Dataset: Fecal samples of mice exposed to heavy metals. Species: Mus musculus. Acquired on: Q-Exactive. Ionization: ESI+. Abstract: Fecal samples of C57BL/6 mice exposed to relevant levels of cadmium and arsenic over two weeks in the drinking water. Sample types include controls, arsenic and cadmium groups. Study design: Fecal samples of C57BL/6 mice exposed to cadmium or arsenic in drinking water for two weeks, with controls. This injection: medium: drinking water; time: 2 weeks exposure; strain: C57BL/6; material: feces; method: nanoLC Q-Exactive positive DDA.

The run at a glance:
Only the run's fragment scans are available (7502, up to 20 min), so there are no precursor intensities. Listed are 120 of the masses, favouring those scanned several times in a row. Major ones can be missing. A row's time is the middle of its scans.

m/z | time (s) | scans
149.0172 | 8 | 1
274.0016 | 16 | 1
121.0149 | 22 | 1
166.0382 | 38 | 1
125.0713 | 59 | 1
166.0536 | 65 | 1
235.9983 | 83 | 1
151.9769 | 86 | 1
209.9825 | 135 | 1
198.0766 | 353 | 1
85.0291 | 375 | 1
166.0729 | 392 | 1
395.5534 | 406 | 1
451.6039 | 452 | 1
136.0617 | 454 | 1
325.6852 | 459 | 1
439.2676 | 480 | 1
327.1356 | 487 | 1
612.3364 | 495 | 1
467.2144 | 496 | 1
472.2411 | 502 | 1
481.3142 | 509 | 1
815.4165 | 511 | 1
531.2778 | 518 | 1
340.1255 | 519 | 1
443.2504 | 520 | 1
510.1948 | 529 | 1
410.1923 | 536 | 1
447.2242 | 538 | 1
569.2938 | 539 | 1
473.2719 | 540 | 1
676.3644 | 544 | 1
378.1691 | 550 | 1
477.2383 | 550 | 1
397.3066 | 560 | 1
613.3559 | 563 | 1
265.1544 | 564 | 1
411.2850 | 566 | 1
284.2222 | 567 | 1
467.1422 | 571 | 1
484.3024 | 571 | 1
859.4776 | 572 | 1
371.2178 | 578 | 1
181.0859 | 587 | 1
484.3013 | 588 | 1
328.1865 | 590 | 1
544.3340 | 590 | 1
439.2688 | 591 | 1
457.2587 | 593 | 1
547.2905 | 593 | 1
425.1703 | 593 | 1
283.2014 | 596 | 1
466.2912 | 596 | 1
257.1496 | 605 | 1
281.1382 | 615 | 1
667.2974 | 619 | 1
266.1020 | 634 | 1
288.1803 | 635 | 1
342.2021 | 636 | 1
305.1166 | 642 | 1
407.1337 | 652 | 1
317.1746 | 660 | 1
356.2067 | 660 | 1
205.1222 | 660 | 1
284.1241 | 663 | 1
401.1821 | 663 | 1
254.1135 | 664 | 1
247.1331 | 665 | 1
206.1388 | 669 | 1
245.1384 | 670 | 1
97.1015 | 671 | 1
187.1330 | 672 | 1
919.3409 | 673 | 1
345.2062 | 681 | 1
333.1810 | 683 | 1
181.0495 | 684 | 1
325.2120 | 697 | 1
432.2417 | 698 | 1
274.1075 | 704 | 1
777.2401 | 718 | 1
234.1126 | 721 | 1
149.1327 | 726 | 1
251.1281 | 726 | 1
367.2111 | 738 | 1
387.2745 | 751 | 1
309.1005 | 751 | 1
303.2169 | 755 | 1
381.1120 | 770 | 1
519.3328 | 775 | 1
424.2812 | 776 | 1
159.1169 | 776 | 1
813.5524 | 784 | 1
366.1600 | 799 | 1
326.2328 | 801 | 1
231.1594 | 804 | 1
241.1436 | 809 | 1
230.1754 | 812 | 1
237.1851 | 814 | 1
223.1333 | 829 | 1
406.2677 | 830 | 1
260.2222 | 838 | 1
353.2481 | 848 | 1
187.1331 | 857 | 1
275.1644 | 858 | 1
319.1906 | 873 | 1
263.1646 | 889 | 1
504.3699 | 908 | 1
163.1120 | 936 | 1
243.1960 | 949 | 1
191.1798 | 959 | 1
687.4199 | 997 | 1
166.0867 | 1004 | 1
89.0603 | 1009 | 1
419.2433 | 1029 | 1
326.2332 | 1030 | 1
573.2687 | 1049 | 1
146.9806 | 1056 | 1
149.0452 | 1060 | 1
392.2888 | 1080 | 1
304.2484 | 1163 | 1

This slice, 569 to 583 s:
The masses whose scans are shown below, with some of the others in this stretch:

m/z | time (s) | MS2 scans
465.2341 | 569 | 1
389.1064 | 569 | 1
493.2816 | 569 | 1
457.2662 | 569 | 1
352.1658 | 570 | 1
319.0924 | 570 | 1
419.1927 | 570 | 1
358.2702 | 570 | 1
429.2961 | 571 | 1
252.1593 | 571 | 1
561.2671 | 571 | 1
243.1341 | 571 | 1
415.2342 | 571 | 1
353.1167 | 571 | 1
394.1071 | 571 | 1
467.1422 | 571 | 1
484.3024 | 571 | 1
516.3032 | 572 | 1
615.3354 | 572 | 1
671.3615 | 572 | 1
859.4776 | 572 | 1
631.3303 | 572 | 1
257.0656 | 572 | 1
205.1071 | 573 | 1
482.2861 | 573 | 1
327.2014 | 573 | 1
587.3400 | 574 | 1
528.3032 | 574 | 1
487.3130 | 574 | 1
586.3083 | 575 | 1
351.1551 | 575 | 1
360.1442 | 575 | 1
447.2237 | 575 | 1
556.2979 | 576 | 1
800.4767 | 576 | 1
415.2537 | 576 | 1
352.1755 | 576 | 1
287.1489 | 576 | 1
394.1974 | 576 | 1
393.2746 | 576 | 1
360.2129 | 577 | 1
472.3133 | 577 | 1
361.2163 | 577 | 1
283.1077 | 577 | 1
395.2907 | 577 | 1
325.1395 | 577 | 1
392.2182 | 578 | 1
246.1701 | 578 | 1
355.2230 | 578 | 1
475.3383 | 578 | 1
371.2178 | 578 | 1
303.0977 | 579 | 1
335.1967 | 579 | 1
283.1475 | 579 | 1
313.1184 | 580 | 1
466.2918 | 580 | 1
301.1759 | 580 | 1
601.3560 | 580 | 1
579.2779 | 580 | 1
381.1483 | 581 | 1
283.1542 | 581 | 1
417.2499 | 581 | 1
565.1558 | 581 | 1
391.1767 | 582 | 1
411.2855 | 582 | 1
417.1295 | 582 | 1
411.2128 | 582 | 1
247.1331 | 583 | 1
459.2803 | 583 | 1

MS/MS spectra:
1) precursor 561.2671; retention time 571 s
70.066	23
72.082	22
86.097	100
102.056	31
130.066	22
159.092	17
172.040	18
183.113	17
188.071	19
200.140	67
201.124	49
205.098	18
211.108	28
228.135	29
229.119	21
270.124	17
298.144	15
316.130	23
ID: Likely formula C26H36N6O8 ([M+H]+, ion C26H37N6O8+). Confidence 0.99.
Peak formulas, by exact mass: 316.130: C16H18N3O4+; 270.124: C15H16N3O2+; 229.119: C10H17N2O4+; 228.135: C10H18N3O3+; 211.108: C10H15N2O3+; 205.098: C11H13N2O2+; 201.124: C9H17N2O3+; 200.140: C9H18N3O2+; 188.071: C11H10NO2+; 183.113: C9H15N2O2+; 172.040: C10H6NO2+; 159.092: C10H11N2+; 130.066: C9H8N+; 102.056: C4H8NO2+; 86.097: C5H12N+; 72.082: C4H10N+; 70.066: C4H8N+

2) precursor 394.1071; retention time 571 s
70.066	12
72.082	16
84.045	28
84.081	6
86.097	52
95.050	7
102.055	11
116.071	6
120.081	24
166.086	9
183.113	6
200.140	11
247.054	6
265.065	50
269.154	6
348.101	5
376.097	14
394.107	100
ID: Best ion formula, uncertain: C17H20N3O6S+. Confidence 0.56.
Peak formulas, by exact mass: 394.107: precursor; 376.097: C17H18N3O5S+ (H2O lost); 348.101: C16H18N3O4S+ (CH2O2 lost); 269.154: C16H19N3O+•; 265.065: C12H13N2O3S+; 247.054: C12H11N2O2S+; 183.113: C9H15N2O2+; 166.086: C9H12NO2+; 120.081: C8H10N+; 116.071: C5H10NO2+; 102.055: C4H8NO2+; 95.050: C6H7O+; 86.097: C5H12N+; 84.081: C5H10N+; 84.045: C4H6NO+; 72.082: C4H10N+; 70.066: C4H8N+

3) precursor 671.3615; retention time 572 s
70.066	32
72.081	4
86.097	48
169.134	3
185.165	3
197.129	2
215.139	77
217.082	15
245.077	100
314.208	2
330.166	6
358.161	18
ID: Ion formula C30H51N6O11+; adduct and structure open. Confidence 0.96.
Peak formulas, by exact mass: 330.166: C14H24N3O6+; 217.082: C8H13N2O5+; 215.139: C10H19N2O3+; 86.097: C5H12N+; 72.081: C4H10N+; 70.066: C4H8N+

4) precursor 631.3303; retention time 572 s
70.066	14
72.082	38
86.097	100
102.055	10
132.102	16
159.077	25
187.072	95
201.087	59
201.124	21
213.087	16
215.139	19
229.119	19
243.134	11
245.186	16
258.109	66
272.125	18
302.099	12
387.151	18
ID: Likely formula C27H46N6O11 ([M+H]+, ion C27H47N6O11+). Confidence 0.97.
Peak formulas, by exact mass: 387.151: C15H23N4O8+; 272.125: C11H18N3O5+; 258.109: C10H16N3O5+; 245.186: C12H25N2O3+; 243.134: C11H19N2O4+; 229.119: C10H17N2O4+; 215.139: C10H19N2O3+; 213.087: C9H13N2O4+; 201.124: C9H17N2O3+; 201.087: C8H13N2O4+; 187.072: C7H11N2O4+; 159.077: C6H11N2O3+; 132.102: C6H14NO2+; 102.055: C4H8NO2+; 86.097: C5H12N+; 72.082: C4H10N+; 70.066: C4H8N+

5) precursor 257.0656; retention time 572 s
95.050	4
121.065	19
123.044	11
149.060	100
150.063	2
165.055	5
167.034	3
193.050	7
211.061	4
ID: Likely formula C11H12O7 ([M+H]+, ion C11H13O7+). Confidence 0.73.
Peak formulas, by exact mass: 211.061: C10H11O5+ (CH2O2 lost); 193.050: C10H9O4+ (CH2O2 + H2O lost); 165.055: C9H9O3+ (C2H4O4 lost); 149.060: C9H9O2+; 123.044: C7H7O2+; 121.065: C8H9O+

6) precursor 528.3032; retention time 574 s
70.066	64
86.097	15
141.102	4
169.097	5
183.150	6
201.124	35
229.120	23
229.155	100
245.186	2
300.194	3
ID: Ion formula C24H42N5O8+; adduct and structure open. Confidence 0.97.
Peak formulas, by exact mass: 229.120: C10H17N2O4+; 201.124: C9H17N2O3+; 183.150: C10H19N2O+; 169.097: C8H13N2O2+; 141.102: C7H13N2O+; 86.097: C5H12N+; 70.066: C4H8N+

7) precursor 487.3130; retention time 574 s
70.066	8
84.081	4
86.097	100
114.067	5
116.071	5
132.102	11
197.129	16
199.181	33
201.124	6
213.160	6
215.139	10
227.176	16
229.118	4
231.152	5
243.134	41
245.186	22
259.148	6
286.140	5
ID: Likely formula C23H42N4O7 ([M+H]+, ion C23H43N4O7+). Confidence 0.92.
Peak formulas, by exact mass: 286.140: C12H20N3O5+; 245.186: C12H25N2O3+; 243.134: C11H19N2O4+; 227.176: C12H23N2O2+; 215.139: C10H19N2O3+; 213.160: C11H21N2O2+; 201.124: C9H17N2O3+; 199.181: C11H23N2O+; 197.129: C10H17N2O2+; 132.102: C6H14NO2+; 116.071: C5H10NO2+; 114.067: C4H8N3O+; 86.097: C5H12N+; 70.066: C4H8N+

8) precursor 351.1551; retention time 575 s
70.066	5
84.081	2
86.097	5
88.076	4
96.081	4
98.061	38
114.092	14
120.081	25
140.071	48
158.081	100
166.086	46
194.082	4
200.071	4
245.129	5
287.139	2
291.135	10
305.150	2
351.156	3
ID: Likely formula C17H22N2O6 ([M+H]+, ion C17H23N2O6+). Confidence 0.99.
Peak formulas, by exact mass: 351.156: precursor; 291.135: C15H19N2O4+ (C2H4O2 lost); 245.129: C14H17N2O2+; 200.071: C12H10NO2+; 194.082: C10H12NO3+; 166.086: C9H12NO2+; 158.081: C7H12NO3+; 140.071: C7H10NO2+; 120.081: C8H10N+; 114.092: C6H12NO+; 98.061: C5H8NO+; 88.076: C4H10NO+; 86.097: C5H12N+; 70.066: C4H8N+
Chance of each structure for C17H22N2O6 [M+H]+: CC(=O)C(C)NC(CC(=O)O)C(=O)NC(Cc1ccccc1)C(=O)O (in silico), p=13%; other, p=87%

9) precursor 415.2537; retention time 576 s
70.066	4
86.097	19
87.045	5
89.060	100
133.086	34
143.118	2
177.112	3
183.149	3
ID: Low-mass fragments fit 89.060 C4H9O2+, 87.045 C4H7O2+, 86.097 C5H12N+. Commonly read as 89.060 (polyethylene glycol unit), 86.097 (leucine or isoleucine immonium), though other structures fit.

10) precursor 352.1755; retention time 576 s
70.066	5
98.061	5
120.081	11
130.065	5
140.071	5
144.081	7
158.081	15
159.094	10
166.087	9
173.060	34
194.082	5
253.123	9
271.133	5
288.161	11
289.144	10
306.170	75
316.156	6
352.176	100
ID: Likely formula C18H25NO6 ([M+H]+, ion C18H26NO6+). Confidence 0.82.
Peak formulas, by exact mass: 352.176: precursor; 316.156: C18H22NO4+ (2 H2O lost); 306.170: C17H24NO4+ (CH2O2 lost); 289.144: C17H21O4+ (CH5NO2 lost); 288.161: C17H22NO3+ (CH2O2 + H2O lost); 271.133: C17H19O3+; 253.123: C17H17O2+; 194.082: C10H12NO3+; 173.060: C11H9O2+; 166.087: C9H12NO2+; 158.081: C7H12NO3+; 144.081: C10H10N+; 140.071: C7H10NO2+; 130.065: C9H8N+; 120.081: C8H10N+; 98.061: C5H8NO+; 70.066: C4H8N+
Chance of each structure for C18H25NO6 [M+H]+: O=C(O)CCCCCCCC1NC(C(=O)O)Cc2cc(O)c(O)cc21 (in silico), p=15%; other, p=85%

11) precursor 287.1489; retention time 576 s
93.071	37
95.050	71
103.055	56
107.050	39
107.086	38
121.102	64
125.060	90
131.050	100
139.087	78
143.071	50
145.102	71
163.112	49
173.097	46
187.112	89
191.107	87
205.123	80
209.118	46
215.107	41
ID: Losses from the precursor: C6H12O6 to 107.086. Low-mass fragments fit 121.102 C9H13+, 107.086 C8H11+, 107.050 C7H7O+, 103.055 C8H7+, 95.050 C6H7O+, 93.071 C7H9+.

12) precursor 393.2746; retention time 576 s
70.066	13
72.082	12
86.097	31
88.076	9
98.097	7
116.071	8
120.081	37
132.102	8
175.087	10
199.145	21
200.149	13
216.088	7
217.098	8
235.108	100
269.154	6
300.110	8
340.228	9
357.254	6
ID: Best ion formula, uncertain: C22H37N2O4+. This ion alone may not settle the call. Confidence 0.69.
Peak formulas, by exact mass: 357.254: C22H33N2O2+ (2 H2O lost); 340.228: C22H30NO2+ (2 H2O + NH3 lost); 235.108: C12H15N2O3+; 199.145: C10H19N2O2+; 175.087: C10H11N2O+; 132.102: C6H14NO2+; 120.081: C8H10N+; 116.071: C5H10NO2+; 98.097: C6H12N+; 88.076: C4H10NO+; 86.097: C5H12N+; 72.082: C4H10N+; 70.066: C4H8N+

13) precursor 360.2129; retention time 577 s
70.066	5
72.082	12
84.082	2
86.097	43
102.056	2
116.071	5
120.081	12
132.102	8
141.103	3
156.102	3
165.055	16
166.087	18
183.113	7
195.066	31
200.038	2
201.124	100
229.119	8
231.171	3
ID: Likely formula C16H29N3O6 ([M+H]+, ion C16H30N3O6+). Confidence 0.94. Likely class: Polypeptides.
Peak formulas, by exact mass: 229.119: C10H17N2O4+; 201.124: C9H17N2O3+; 195.066: C10H11O4+; 183.113: C9H15N2O2+; 166.087: C9H12NO2+; 165.055: C9H9O3+; 132.102: C6H14NO2+; 120.081: C8H10N+; 116.071: C5H10NO2+; 86.097: C5H12N+; 72.082: C4H10N+; 70.066: C4H8N+
Chance of each structure for C16H29N3O6 [M+H]+: Asp-Ile-Ile, CCC(C)C(NC(=O)C(NC(=O)C(N)CC(=O)O)C(C)CC)C(=O)O, p=11%; Asp-Leu-Ile, CCC(C)C(NC(=O)C(CC(C)C)NC(=O)C(N)CC(=O)O)C(=O)O, p=8%; Asp-Leu-Leu, CC(C)CC(NC(=O)C(CC(C)C)NC(=O)C(N)CC(=O)O)C(=O)O, p=7%; Asp-Ile-Leu, CCC(C)C(NC(=O)C(N)CC(=O)O)C(=O)NC(CC(C)C)C(=O)O, p=7%; other, p=67%

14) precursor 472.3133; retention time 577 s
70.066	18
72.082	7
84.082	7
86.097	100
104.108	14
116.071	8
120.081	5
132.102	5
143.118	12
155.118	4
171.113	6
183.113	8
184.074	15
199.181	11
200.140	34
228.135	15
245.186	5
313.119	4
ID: Likely formula C22H41N5O6 ([M+H]+, ion C22H42N5O6+). Confidence 0.88.
Peak formulas, by exact mass: 245.186: C12H25N2O3+; 228.135: C10H18N3O3+; 200.140: C9H18N3O2+; 199.181: C11H23N2O+; 183.113: C9H15N2O2+; 171.113: C8H15N2O2+; 155.118: C8H15N2O+; 143.118: C7H15N2O+; 132.102: C6H14NO2+; 120.081: C8H10N+; 116.071: C5H10NO2+; 104.108: C5H14NO+; 86.097: C5H12N+; 84.082: C5H10N+; 72.082: C4H10N+; 70.066: C4H8N+

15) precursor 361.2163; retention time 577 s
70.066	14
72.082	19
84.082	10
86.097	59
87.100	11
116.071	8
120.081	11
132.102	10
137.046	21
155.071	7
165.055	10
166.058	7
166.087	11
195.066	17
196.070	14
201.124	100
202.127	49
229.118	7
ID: Tentatively Asp-Leu-Ile, CCC(C)C(NC(=O)C(CC(C)C)NC(=O)C(N)CC(=O)O)C(=O)O or a related isomer (C16H29N3O6, [M+H]+). Confidence 0.51. Likely class: Polypeptides. What was isolated is the M+1 isotope of that ion.

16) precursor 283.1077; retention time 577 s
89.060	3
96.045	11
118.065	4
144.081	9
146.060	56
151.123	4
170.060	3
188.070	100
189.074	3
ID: Ion formula C16H15N2O3+; adduct and structure open.

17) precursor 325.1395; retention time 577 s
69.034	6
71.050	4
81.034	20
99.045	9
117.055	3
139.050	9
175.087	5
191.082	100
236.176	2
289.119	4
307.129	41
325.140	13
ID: Likely Quinoxalinedione + 2Methyl +, Cc1cc2[nH]c(=O)c(=O)n(CC(O)C(O)C(O)CO)c2cc1C (C15H20N2O6, [M+H]+). Confidence 0.84.
Peak formulas, by exact mass: 325.140: precursor; 307.129: C15H19N2O5+ (H2O lost); 191.082: C10H11N2O2+ (piece *n1c(=O)c(=O)[nH]c2cc(C)c(C)cc21); 175.087: C10H11N2O+; 139.050: C6H7N2O2+; 99.045: C5H7O2+; 81.034: C5H5O+; 69.034: C4H5O+
Chance of each structure for C15H20N2O6 [M+H]+: Quinoxalinedione + 2Methyl +, Cc1cc2[nH]c(=O)c(=O)n(CC(O)C(O)C(O)CO)c2cc1C, p=84%; other, p=16%

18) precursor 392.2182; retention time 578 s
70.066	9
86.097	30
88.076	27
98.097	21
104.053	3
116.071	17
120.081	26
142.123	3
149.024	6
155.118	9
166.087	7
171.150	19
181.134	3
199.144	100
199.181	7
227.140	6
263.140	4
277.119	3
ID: Best ion formula, uncertain: C20H30N3O5+. Confidence 0.62.
Peak formulas, by exact mass: 263.140: C14H19N2O3+; 227.140: C11H19N2O3+; 199.181: C11H23N2O+; 199.144: C10H19N2O2+; 171.150: C9H19N2O+; 166.087: C9H12NO2+; 155.118: C8H15N2O+; 149.024: C8H5O3+; 120.081: C8H10N+; 116.071: C5H10NO2+; 98.097: C6H12N+; 88.076: C4H10NO+; 86.097: C5H12N+; 70.066: C4H8N+

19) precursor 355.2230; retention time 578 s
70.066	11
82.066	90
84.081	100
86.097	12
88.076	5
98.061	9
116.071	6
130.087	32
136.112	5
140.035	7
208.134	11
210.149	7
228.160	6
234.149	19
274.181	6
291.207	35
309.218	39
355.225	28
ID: Ion formula C18H31N2O5+; adduct and structure open. A better scan would help confirm this. Confidence 0.97.
Peak formulas, by exact mass: 355.225: precursor; 309.218: C17H29N2O3+ (CH2O2 lost); 291.207: C17H27N2O2+ (CH2O2 + H2O lost); 274.181: C17H24NO2+; 234.149: C14H20NO2+; 228.160: C12H22NO3+; 210.149: C12H20NO2+; 208.134: C12H18NO2+; 140.035: C6H6NO3+; 136.112: C9H14N+; 130.087: C6H12NO2+; 116.071: C5H10NO2+; 98.061: C5H8NO+; 88.076: C4H10NO+; 86.097: C5H12N+; 84.081: C5H10N+; 82.066: C5H8N+; 70.066: C4H8N+

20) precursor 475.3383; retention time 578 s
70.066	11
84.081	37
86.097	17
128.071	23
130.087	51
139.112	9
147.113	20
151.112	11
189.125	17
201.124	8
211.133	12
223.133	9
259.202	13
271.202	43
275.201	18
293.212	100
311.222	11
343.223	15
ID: Best ion formula, uncertain: C24H47N2O7+. Confidence 0.59.
Peak formulas, by exact mass: 343.223: C17H31N2O5+; 311.222: C18H31O4+; 271.202: C14H27N2O3+; 259.202: C13H27N2O3+; 223.133: C13H19O3+; 211.133: C12H19O3+; 201.124: C9H17N2O3+; 189.125: C8H17N2O3+; 151.112: C10H15O+; 147.113: C6H15N2O2+; 139.112: C9H15O+; 130.087: C6H12NO2+; 128.071: C6H10NO2+; 86.097: C5H12N+; 84.081: C5H10N+; 70.066: C4H8N+

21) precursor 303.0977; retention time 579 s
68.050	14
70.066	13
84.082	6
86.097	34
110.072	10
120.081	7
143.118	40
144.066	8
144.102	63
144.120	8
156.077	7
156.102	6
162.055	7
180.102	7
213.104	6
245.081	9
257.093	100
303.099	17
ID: Likely formula C15H14N2O5 ([M+H]+, ion C15H15N2O5+).

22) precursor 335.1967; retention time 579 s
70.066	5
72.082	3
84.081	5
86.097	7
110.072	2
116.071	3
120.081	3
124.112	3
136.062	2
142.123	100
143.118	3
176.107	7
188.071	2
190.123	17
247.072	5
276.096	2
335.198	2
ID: Level 3: related to the [M+H]+ ion of H-Leu-Phe-OH, CC(C)CC(N)C(=O)NC(Cc1ccccc1)C(=O)O, with +C3H4O (+56.0262 Da). (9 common, 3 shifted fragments) Likely C18H26N2O4, observed as [M+H]+. The formula is firmer than the structure.
Peak formulas, by exact mass: 335.198: precursor; 176.107: C11H14NO+; 142.123: C8H16NO+; 120.081: C8H10N+; 116.071: C5H10NO2+; 86.097: C5H12N+; 84.081: C5H10N+; 72.082: C4H10N+; 70.066: C4H8N+

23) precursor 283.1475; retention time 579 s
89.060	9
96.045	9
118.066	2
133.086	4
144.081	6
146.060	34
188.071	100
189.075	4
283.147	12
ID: Low-mass fragments fit 96.045 C5H6NO+, 89.060 C4H9O2+. Tentative formulas, best first: C14H23N2O2S+, score 0.28.

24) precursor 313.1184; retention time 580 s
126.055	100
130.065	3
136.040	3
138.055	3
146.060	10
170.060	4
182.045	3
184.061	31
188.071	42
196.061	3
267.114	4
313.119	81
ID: Tentatively Calipyridone C, Cc1cc(O)cc(=O)n1C(Cc1c[nH]c2ccccc12)C(=O)O or a related isomer (C17H16N2O4, [M+H]+). Confidence 0.52.
Peak formulas, by exact mass: 313.119: precursor; 188.071: C11H10NO2+; 184.061: C8H10NO4+; 146.060: C9H8NO+; 126.055: C6H8NO2+
Chance of each structure for C17H16N2O4 [M+H]+: Calipyridone C, Cc1cc(O)cc(=O)n1C(Cc1c[nH]c2ccccc12)C(=O)O, p=50%; 2-(2,6-dihydroxyanilino)-3-(1H-indol-3-yl)propanoic acid, O=C(O)C(Cc1c[nH]c2ccccc12)Nc1c(O)cccc1O, p=3%; other, p=47%

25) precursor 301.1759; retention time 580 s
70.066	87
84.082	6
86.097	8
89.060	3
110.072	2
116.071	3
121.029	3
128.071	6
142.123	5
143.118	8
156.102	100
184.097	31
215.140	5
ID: Likely formula C14H24N2O5 ([M+H]+, ion C14H25N2O5+). Confidence 0.93.
Peak formulas, by exact mass: 215.140: C10H19N2O3+ (C4H6O2 lost); 184.097: C9H14NO3+; 156.102: C8H14NO2+; 143.118: C7H15N2O+; 142.123: C8H16NO+; 128.071: C6H10NO2+; 86.097: C5H12N+; 84.082: C5H10N+; 70.066: C4H8N+
Chance of each structure for C14H24N2O5 [M+H]+: CC(O)CC(=O)N1CCCC1C(=O)NC(C(=O)O)C(C)C (in silico), p=13%; other, p=87%

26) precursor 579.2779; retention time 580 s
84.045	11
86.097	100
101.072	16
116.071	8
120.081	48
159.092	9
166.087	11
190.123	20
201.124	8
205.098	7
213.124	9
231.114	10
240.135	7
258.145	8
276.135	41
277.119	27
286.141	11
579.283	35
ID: Best ion formula, uncertain: C24H40N6NaO9+. This ion alone may not settle the call. Confidence 0.60.
Peak formulas, by exact mass: 579.283: precursor; 286.141: C12H20N3O5+; 276.135: C14H18N3O3+; 258.145: C11H20N3O4+; 240.135: C11H18N3O3+; 213.124: C10H17N2O3+; 205.098: C11H13N2O2+; 201.124: C9H17N2O3+; 190.123: C12H16NO+; 166.087: C9H12NO2+; 159.092: C10H11N2+; 120.081: C8H10N+; 116.071: C5H10NO2+; 101.072: C4H9N2O+; 86.097: C5H12N+; 84.045: C4H6NO+

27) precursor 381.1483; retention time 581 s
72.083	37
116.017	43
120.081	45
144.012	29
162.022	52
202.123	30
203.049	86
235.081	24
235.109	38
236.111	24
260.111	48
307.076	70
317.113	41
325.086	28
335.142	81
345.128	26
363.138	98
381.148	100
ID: Likely formula C18H24N2O5S ([M+H]+, ion C18H25N2O5S+). Confidence 0.77.
Peak formulas, by exact mass: 381.148: precursor; 363.138: C18H23N2O4S+ (H2O lost); 345.128: C18H21N2O3S+ (2 H2O lost); 335.142: C17H23N2O3S+ (CH2O2 lost); 325.086: C14H17N2O5S+ (C4H8 lost); 307.076: C14H15N2O4S+ (C4H10O lost); 260.111: C15H18NOS+; 236.111: C13H18NOS+; 235.109: C12H15N2O3+; 235.081: C13H15O2S+; 202.123: C13H16NO+; 162.022: C5H8NO3S+; 144.012: C5H6NO2S+; 120.081: C8H10N+; 116.017: C4H6NOS+

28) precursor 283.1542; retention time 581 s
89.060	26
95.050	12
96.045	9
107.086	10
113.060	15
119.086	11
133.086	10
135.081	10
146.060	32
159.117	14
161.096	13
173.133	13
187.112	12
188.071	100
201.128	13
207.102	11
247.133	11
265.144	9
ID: Likely formula C15H22O5 ([M+H]+, ion C15H23O5+). Confidence 0.80.
Peak formulas, by exact mass: 265.144: C15H21O4+ (H2O lost); 247.133: C15H19O3+ (2 H2O lost); 207.102: C12H15O3+ (C3H8O2 lost); 201.128: C14H17O+; 187.112: C13H15O+; 173.133: C13H17+; 161.096: C11H13O+; 159.117: C12H15+; 135.081: C9H11O+; 133.086: C6H13O3+; 119.086: C9H11+; 113.060: C6H9O2+; 107.086: C8H11+; 95.050: C6H7O+; 89.060: C4H9O2+
Chance of each structure for C15H22O5 [M+H]+: artemisinin, CC1CCC2C(C)C(=O)OC3OC4(C)CCC1C32OO4, p=16%; CC(C=CC1(O)C2(C)COC1(C)CC(O)C2)=CC(=O)O, p=8%; other, p=76%

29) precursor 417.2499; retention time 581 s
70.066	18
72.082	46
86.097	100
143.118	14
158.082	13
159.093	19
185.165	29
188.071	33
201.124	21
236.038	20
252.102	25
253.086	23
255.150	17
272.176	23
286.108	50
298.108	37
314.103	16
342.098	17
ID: Best ion formula, uncertain: C22H33N4O4+. Confidence 0.59.
Peak formulas, by exact mass: 286.108: C16H16NO4+; 272.176: C16H22N3O+; 255.150: C16H19N2O+; 201.124: C9H17N2O3+; 188.071: C11H10NO2+; 185.165: C10H21N2O+; 159.093: C10H11N2+; 158.082: C7H12NO3+; 143.118: C7H15N2O+; 86.097: C5H12N+; 72.082: C4H10N+; 70.066: C4H8N+
Chance of each structure for C22H32N4O4 [M+H]+: CC(C)CC(N)C(=O)NC(C(=O)NC(Cc1c[nH]c2ccccc12)C(=O)O)C(C)C, p=19%; CCC(C)C(N)C(=O)NC(C(=O)NC(Cc1c[nH]c2ccccc12)C(=O)O)C(C)C, p=9%; CCC(C)C(NC(=O)C(N)C(C)C)C(=O)NC(Cc1c[nH]c2ccccc12)C(=O)O, p=6%; other, p=66%

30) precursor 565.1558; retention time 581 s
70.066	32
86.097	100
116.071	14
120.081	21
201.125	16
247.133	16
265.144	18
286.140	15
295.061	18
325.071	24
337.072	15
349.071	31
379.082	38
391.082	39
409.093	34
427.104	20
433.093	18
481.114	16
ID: Low-mass fragments fit 120.081 C8H10N+, 116.071 C5H10NO2+, 86.097 C5H12N+, 70.066 C4H8N+. Commonly read as 120.081 (phenylalanine immonium), 86.097 (leucine or isoleucine immonium), 70.066 (proline immonium), though other structures fit.

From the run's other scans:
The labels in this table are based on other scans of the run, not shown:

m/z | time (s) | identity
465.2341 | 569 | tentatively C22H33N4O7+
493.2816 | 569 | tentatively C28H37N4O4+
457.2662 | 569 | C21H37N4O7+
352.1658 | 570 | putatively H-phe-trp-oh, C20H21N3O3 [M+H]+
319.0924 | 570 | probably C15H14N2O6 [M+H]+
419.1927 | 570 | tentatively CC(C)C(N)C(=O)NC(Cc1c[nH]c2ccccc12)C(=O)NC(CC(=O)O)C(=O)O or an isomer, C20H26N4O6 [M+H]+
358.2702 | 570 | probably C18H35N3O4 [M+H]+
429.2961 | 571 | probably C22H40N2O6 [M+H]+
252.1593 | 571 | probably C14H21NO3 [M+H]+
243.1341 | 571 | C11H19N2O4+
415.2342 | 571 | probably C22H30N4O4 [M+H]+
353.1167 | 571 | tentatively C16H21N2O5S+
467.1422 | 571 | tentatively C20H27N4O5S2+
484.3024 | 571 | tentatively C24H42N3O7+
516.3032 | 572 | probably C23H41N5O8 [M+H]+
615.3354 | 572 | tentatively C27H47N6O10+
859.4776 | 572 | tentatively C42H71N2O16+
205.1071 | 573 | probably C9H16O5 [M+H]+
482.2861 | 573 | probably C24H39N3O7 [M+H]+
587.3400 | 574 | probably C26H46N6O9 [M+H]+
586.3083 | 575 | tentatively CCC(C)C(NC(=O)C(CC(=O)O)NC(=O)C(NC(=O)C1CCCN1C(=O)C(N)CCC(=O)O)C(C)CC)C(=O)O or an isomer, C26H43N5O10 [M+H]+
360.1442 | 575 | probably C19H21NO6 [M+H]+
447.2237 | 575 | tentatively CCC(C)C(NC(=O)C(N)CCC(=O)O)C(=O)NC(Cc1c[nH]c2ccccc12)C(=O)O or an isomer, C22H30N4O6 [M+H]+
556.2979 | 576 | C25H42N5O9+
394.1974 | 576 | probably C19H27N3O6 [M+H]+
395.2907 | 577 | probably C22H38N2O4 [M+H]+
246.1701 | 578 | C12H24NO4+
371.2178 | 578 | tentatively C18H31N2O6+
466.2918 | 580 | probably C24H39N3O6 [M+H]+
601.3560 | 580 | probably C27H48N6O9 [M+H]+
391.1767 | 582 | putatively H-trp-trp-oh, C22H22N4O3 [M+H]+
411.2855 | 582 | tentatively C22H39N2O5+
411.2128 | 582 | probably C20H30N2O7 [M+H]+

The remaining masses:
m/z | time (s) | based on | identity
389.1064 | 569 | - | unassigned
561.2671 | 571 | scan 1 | probably C26H36N6O8 [M+H]+
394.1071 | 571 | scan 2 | tentatively C17H20N3O6S+
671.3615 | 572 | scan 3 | C30H51N6O11+
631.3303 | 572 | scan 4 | probably C27H46N6O11 [M+H]+
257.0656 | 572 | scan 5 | probably C11H12O7 [M+H]+
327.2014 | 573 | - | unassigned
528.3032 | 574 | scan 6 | C24H42N5O8+
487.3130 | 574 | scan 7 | probably C23H42N4O7 [M+H]+
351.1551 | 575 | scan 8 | probably C17H22N2O6 [M+H]+
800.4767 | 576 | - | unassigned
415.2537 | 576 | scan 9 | unassigned
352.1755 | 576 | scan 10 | probably C18H25NO6 [M+H]+
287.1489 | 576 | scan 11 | unassigned
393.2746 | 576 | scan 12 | tentatively C22H37N2O4+
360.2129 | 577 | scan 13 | probably C16H29N3O6 [M+H]+
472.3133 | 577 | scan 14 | probably C22H41N5O6 [M+H]+
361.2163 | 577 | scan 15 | perhaps an isotope peak of C16H30N3O6+
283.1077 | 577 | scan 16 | probably C16H15N2O3+
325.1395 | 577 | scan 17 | likely Quinoxalinedione + 2Methyl +, C15H20N2O6 [M+H]+
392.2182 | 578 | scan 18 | tentatively C20H30N3O5+
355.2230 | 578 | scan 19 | probably C18H31N2O5+
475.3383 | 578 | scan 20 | tentatively C24H47N2O7+
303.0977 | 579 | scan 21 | probably C15H14N2O5 [M+H]+
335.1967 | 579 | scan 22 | probably C18H26N2O4 [M+H]+
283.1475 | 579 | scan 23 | unassigned
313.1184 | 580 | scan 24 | tentatively Calipyridone C or an isomer, C17H16N2O4 [M+H]+
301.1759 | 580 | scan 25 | probably C14H24N2O5 [M+H]+
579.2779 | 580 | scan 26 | tentatively C24H40N6NaO9+
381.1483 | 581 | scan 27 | probably C18H24N2O5S [M+H]+
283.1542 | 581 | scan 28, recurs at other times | probably C15H22O5 [M+H]+ (perhaps background, or a peak's tail)
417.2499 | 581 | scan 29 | tentatively C22H33N4O4+
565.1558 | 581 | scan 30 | unassigned
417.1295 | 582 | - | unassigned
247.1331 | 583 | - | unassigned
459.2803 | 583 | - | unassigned